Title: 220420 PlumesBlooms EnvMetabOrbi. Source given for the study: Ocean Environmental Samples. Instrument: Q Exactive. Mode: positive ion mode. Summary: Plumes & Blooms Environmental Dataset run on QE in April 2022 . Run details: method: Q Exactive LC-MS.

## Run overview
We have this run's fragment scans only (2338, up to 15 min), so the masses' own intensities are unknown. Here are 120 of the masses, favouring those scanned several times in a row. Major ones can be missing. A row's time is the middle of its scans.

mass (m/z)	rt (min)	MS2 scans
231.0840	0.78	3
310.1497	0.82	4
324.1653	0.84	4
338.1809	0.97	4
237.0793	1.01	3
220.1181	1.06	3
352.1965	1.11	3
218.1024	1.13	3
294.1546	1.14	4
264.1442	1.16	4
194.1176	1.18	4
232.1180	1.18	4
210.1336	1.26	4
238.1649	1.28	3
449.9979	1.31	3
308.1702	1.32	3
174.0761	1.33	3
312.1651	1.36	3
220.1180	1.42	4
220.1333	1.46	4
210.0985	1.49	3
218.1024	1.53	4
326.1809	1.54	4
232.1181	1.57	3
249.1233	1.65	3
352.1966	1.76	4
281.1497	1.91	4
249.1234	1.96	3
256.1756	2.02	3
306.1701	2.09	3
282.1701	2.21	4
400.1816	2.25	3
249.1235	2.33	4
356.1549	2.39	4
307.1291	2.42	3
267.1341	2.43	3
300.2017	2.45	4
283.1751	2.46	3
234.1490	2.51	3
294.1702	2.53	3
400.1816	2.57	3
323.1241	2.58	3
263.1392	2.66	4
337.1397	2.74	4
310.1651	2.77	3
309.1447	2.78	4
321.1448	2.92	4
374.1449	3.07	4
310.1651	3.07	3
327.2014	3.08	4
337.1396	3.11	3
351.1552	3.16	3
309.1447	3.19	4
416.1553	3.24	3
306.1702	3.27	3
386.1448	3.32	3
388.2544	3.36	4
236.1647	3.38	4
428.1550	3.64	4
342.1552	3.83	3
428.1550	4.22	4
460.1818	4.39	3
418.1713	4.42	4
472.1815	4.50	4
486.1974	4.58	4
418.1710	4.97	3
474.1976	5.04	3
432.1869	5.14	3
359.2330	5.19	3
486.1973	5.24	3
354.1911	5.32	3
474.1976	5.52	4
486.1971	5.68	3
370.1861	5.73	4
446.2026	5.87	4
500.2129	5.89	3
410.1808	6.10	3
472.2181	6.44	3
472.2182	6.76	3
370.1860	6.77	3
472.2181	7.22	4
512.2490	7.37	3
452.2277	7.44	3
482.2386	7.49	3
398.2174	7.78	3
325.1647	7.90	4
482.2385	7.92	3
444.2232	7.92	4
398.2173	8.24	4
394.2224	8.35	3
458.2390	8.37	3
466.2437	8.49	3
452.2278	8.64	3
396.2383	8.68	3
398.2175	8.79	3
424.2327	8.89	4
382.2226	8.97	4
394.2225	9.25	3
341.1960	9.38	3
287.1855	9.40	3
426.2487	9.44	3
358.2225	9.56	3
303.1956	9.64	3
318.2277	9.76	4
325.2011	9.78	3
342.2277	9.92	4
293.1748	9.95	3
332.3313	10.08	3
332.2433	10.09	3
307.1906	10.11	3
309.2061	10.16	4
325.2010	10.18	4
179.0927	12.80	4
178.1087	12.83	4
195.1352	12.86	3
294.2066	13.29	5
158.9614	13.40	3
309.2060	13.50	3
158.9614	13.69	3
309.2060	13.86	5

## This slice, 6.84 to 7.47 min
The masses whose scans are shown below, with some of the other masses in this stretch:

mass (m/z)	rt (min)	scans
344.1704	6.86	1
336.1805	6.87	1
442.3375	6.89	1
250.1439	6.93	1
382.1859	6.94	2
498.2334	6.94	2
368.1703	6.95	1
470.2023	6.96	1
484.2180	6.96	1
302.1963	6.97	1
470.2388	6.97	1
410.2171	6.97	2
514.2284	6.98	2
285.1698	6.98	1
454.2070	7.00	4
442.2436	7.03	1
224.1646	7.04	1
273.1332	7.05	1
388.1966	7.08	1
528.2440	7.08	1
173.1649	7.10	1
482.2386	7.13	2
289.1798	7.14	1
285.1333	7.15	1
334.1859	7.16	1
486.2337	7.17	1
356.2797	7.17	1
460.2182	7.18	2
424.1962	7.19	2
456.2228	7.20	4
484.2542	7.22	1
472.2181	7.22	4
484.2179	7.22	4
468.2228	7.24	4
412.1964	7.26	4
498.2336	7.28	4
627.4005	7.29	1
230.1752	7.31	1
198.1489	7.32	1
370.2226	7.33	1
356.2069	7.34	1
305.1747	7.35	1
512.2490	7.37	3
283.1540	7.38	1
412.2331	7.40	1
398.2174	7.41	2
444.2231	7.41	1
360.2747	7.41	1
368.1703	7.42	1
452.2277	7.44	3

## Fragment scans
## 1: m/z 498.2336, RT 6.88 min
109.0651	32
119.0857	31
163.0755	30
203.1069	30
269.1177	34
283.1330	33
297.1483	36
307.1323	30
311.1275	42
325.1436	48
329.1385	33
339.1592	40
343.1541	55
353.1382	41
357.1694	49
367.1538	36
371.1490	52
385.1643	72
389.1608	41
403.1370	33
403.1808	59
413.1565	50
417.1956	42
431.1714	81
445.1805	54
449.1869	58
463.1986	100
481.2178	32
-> Assigned ions: 431.1714 C23H27O8+, 389.1608 C21H25O7+, 385.1643 C22H25O6+, 371.1490 C21H23O6+, 357.1694 C21H25O5+, 353.1382 C21H21O5+. Tentative composition C24H36NO10+.

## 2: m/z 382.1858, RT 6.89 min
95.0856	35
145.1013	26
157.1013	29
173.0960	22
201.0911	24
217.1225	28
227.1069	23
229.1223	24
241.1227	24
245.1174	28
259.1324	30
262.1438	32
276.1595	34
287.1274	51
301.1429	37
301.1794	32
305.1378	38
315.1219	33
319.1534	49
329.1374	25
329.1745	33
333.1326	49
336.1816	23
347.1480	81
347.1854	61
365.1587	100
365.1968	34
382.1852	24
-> Neutral losses: NH3 to 365.1587, H2O + NH3 to 347.1480, CH2O2 to 336.1816. Composition C19H28NO7+; not identified further.

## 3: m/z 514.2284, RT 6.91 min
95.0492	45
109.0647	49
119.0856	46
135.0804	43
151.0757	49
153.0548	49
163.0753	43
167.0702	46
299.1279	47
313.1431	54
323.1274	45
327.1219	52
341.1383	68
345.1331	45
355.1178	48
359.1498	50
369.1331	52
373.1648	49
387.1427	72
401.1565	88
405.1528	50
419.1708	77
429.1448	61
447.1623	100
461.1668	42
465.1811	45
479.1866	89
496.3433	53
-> Composition C24H36NO11+; not identified further.

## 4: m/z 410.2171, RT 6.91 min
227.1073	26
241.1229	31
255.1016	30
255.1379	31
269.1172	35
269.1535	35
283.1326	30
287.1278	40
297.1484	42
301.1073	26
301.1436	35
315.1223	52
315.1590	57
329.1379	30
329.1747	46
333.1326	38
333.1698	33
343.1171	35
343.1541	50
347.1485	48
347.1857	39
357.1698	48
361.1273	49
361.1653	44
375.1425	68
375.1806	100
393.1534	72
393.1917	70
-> Neutral losses: NH3 to 393.1917, H2O + NH3 to 375.1806.

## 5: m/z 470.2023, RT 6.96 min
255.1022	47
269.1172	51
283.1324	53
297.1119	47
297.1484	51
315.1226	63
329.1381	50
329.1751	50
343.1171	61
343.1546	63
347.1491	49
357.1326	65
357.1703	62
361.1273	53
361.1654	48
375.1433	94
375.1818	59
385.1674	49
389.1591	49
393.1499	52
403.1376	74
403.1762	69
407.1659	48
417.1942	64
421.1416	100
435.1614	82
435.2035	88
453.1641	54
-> Ion C22H32NO10+, likely [M+NH4]+ of C22H28O10; structure open.

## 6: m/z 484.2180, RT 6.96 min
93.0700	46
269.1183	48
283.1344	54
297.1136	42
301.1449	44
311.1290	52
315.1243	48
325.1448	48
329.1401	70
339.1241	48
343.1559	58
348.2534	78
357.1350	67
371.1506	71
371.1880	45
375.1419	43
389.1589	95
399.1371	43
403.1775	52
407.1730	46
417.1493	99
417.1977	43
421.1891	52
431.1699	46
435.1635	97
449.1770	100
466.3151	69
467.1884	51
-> Composition C23H34NO10+; not identified further.

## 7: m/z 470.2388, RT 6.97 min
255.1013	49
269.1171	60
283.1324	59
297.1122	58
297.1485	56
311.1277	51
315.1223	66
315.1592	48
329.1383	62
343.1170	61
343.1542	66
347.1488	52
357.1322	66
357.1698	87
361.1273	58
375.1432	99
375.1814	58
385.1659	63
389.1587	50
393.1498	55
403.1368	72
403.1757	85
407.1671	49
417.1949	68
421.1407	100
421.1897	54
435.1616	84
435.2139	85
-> Fragment formulas: 403.1757 C22H27O7+, 385.1659 C22H25O6+, 375.1814 C21H27O6+, 375.1432 C20H23O7+, 357.1698 C21H25O5+, 343.1542 C20H23O5+. Ion C23H36NO9+, likely [M+NH4]+ of C23H32O9; structure open. Some main peaks are unassigned, so the spectrum may be mixed.

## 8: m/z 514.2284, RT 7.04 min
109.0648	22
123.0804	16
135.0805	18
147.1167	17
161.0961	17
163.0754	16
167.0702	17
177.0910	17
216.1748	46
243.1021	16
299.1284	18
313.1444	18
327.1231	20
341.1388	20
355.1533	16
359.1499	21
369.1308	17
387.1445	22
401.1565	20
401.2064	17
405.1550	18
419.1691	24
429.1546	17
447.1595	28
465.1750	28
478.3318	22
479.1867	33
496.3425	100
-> Composition C24H36NO11+; not identified further.

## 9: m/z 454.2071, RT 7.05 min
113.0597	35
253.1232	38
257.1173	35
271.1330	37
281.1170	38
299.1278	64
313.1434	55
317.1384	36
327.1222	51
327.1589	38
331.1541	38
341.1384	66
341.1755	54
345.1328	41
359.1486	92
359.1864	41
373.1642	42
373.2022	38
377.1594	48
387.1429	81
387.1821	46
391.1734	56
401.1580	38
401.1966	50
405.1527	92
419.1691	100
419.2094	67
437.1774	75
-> Assigned ions: 359.1486 C20H23O6+, 341.1384 C20H21O5+, 313.1434 C19H21O4+. Ion C22H32NO9+, likely [M+NH4]+ of C22H28O9; structure open.

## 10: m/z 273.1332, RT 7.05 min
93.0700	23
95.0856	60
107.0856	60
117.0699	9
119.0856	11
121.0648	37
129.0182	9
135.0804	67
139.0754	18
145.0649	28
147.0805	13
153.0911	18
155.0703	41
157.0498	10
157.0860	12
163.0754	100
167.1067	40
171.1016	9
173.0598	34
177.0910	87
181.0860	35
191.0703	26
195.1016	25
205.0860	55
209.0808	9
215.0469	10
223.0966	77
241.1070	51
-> Fragment formulas: 177.0910 C11H13O2+, 163.0754 C10H11O2+. Ion C13H21O6+, likely [M+H]+ of C13H20O6; structure open.

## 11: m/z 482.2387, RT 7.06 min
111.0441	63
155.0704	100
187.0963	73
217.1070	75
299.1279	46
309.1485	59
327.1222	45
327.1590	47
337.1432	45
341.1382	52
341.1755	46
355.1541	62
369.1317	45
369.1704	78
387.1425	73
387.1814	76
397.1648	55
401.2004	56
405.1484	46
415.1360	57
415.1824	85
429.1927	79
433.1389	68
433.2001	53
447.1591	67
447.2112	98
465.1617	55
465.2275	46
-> Fragments: 387.1814 C22H27O6+, 369.1704 C22H25O5+, 217.1070 C10H17O5+, 155.0704 C8H11O3+. Ion C24H36NO9+, likely [M+NH4]+ of C24H32O9; structure open.

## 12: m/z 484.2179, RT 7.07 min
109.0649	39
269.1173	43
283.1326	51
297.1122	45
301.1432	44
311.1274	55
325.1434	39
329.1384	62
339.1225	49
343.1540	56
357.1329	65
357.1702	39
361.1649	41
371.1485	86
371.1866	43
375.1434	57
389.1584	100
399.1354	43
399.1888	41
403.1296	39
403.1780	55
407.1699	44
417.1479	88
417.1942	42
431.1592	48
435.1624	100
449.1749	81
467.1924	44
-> Neutral losses: NH3 to 467.1924. Composition C23H34NO10+; not identified further. This scan alone may not settle the call.

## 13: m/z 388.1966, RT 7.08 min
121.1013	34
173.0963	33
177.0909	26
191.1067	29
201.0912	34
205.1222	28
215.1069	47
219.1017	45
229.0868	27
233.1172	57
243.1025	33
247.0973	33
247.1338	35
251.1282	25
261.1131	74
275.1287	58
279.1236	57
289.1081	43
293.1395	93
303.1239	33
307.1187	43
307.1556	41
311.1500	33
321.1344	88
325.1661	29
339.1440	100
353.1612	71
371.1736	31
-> Ion C18H30NO8+, likely [M+NH4]+ of C18H26O8; structure open.

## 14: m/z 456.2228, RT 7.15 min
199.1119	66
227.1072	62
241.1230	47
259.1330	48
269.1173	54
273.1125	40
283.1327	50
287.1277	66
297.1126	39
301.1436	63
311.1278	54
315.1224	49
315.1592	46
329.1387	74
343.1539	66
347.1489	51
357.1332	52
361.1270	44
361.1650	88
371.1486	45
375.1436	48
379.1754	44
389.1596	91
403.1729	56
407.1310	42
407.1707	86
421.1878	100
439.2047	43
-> Fragment formulas: 389.1596 C21H25O7+, 361.1650 C20H25O6+. Ion C22H34NO9+, likely [M+NH4]+ of C22H30O9; structure open.

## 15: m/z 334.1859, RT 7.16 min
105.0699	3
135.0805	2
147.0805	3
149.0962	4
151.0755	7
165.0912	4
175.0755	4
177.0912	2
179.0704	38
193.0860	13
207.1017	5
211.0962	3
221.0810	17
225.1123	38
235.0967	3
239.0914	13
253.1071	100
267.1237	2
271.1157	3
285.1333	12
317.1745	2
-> Ion C15H28NO7+, likely [M+NH4]+ of C15H24O7; structure open.

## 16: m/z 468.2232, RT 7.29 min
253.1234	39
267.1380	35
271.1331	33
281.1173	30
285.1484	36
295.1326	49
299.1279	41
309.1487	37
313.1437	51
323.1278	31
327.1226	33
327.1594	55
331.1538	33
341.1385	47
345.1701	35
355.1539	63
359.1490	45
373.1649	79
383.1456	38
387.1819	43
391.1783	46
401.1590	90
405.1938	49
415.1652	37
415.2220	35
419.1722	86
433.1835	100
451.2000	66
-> Ion C23H34NO9+, likely [M+NH4]+ of C23H30O9; structure open.

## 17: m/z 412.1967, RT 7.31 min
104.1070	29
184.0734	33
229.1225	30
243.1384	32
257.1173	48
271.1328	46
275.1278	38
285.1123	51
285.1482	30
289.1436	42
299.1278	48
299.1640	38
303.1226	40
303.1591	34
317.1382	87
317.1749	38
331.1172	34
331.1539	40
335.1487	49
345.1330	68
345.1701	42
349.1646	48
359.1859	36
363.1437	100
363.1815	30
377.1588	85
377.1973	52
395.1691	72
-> Neutral losses: H2O + NH3 to 377.1588. Small ions: 104.1070 C5H14NO+. Commonly read as 104.1070 (choline), though other structures fit.

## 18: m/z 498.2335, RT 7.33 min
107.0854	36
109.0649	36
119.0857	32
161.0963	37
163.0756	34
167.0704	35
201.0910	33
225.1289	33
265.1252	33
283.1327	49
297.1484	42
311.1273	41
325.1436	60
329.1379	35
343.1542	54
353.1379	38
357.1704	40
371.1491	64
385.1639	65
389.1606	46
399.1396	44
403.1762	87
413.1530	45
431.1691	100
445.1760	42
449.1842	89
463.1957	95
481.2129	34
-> Neutral losses: H2O + NH3 to 463.1957. Ion C24H36NO10+, likely [M+NH4]+ of C24H32O10; structure open.

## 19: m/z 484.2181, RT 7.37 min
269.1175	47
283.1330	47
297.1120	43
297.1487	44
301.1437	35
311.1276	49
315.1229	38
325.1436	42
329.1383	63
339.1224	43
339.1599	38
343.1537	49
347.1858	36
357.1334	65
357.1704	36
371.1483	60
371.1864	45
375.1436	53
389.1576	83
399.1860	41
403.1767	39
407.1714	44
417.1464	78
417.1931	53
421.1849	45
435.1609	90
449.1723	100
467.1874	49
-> Ion C23H34NO10+, likely [M+NH4]+ of C23H30O10; structure open.

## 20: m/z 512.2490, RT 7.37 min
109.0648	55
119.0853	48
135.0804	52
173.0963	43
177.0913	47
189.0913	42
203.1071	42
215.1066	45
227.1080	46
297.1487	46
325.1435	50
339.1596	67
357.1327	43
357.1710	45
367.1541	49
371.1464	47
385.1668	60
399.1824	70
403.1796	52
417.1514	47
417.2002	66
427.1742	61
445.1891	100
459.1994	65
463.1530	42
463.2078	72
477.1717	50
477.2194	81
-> Composition C25H38NO10+; not identified further. This scan alone may not settle the call.

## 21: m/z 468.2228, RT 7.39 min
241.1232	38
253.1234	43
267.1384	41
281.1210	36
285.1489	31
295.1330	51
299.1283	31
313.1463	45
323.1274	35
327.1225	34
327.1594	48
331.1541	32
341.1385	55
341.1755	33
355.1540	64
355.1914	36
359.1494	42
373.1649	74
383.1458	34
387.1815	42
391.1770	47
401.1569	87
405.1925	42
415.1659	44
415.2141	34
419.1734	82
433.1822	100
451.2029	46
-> Assigned product ions: 373.1649 C21H25O6+, 355.1540 C21H23O5+, 341.1385 C20H21O5+, 327.1594 C20H23O4+. Ion C23H34NO9+, likely [M+NH4]+ of C23H30O9; structure open.

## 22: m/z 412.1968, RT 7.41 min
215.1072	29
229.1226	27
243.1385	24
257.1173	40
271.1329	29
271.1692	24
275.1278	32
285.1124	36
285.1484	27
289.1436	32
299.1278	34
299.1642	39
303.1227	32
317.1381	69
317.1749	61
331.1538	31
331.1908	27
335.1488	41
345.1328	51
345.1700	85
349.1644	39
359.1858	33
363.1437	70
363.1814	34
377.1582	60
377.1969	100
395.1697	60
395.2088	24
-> Neutral losses: NH3 to 395.1697. Ion C20H30NO8+, likely [M+NH4]+ of C20H26O8; structure open.

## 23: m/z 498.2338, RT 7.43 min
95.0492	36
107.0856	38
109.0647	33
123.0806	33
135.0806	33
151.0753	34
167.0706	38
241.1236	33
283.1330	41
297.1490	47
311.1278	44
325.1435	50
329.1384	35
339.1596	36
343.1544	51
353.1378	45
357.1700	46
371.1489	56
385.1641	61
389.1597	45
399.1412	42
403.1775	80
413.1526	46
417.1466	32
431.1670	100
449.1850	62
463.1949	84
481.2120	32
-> Fragment formulas: 389.1597 C21H25O7+, 385.1641 C22H25O6+, 371.1489 C21H23O6+, 357.1700 C21H25O5+. Ion C24H36NO10+, likely [M+NH4]+ of C24H32O10; structure open.

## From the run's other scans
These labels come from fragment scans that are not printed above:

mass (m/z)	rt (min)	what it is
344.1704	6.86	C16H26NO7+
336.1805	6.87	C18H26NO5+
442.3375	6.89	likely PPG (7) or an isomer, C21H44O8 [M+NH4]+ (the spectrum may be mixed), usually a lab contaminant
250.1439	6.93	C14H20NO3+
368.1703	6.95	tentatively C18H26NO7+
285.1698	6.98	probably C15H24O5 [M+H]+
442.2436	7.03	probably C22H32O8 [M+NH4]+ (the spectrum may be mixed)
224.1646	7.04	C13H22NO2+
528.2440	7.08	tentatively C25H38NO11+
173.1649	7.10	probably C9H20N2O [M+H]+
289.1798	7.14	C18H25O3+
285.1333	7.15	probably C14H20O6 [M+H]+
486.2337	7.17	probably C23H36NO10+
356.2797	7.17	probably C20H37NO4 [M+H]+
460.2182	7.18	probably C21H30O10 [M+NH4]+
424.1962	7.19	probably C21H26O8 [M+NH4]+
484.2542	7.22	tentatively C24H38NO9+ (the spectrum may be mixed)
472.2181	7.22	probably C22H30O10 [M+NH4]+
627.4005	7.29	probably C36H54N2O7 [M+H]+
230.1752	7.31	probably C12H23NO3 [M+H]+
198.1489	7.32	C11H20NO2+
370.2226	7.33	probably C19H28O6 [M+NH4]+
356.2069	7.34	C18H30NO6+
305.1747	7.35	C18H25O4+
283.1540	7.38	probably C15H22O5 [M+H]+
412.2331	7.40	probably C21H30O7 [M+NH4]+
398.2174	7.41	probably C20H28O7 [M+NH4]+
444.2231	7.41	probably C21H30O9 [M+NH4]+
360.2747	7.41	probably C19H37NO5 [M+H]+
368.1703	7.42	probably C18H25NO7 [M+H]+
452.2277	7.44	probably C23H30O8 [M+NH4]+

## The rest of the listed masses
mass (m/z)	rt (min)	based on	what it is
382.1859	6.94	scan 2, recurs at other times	C19H28NO7+ (perhaps background, or a peak's tail)
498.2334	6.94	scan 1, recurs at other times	tentatively C24H36NO10+ (perhaps background, or a peak's tail)
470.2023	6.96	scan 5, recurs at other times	probably C22H28O10 [M+NH4]+ (perhaps background, or a peak's tail)
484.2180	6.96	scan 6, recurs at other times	probably C23H34NO10+ (perhaps background, or a peak's tail)
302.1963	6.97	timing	probably [M+NH4]+ of the molecule that gives 285.1698 (C15H24O5)
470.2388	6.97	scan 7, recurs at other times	probably C23H32O9 [M+NH4]+ (the spectrum may be mixed) (perhaps background, or a peak's tail)
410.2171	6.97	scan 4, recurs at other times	unlabelled (perhaps background, or a peak's tail)
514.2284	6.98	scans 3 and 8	probably C24H36NO11+
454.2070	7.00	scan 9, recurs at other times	probably C22H28O9 [M+NH4]+ (perhaps background, or a peak's tail)
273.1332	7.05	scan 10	probably C13H20O6 [M+H]+
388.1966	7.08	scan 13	probably C18H26O8 [M+NH4]+
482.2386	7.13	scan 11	probably C24H32O9 [M+NH4]+
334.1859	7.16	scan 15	probably C15H24O7 [M+NH4]+
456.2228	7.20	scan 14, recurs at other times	probably C22H30O9 [M+NH4]+ (perhaps background, or a peak's tail)
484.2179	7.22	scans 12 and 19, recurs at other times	probably C23H30O10 [M+NH4]+ (perhaps background, or a peak's tail)
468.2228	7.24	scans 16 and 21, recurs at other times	probably C23H30O9 [M+NH4]+ (perhaps background, or a peak's tail)
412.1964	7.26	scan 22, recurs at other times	probably C20H26O8 [M+NH4]+ (perhaps background, or a peak's tail)
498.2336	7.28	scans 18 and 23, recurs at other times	probably C24H32O10 [M+NH4]+ (perhaps background, or a peak's tail)
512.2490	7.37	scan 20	probably C25H38NO10+

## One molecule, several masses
- At 6.98 min, 2 masses probably come from one molecule, C15H24O5: 285.1698 [M+H]+ and 302.1963 [M+NH4]+.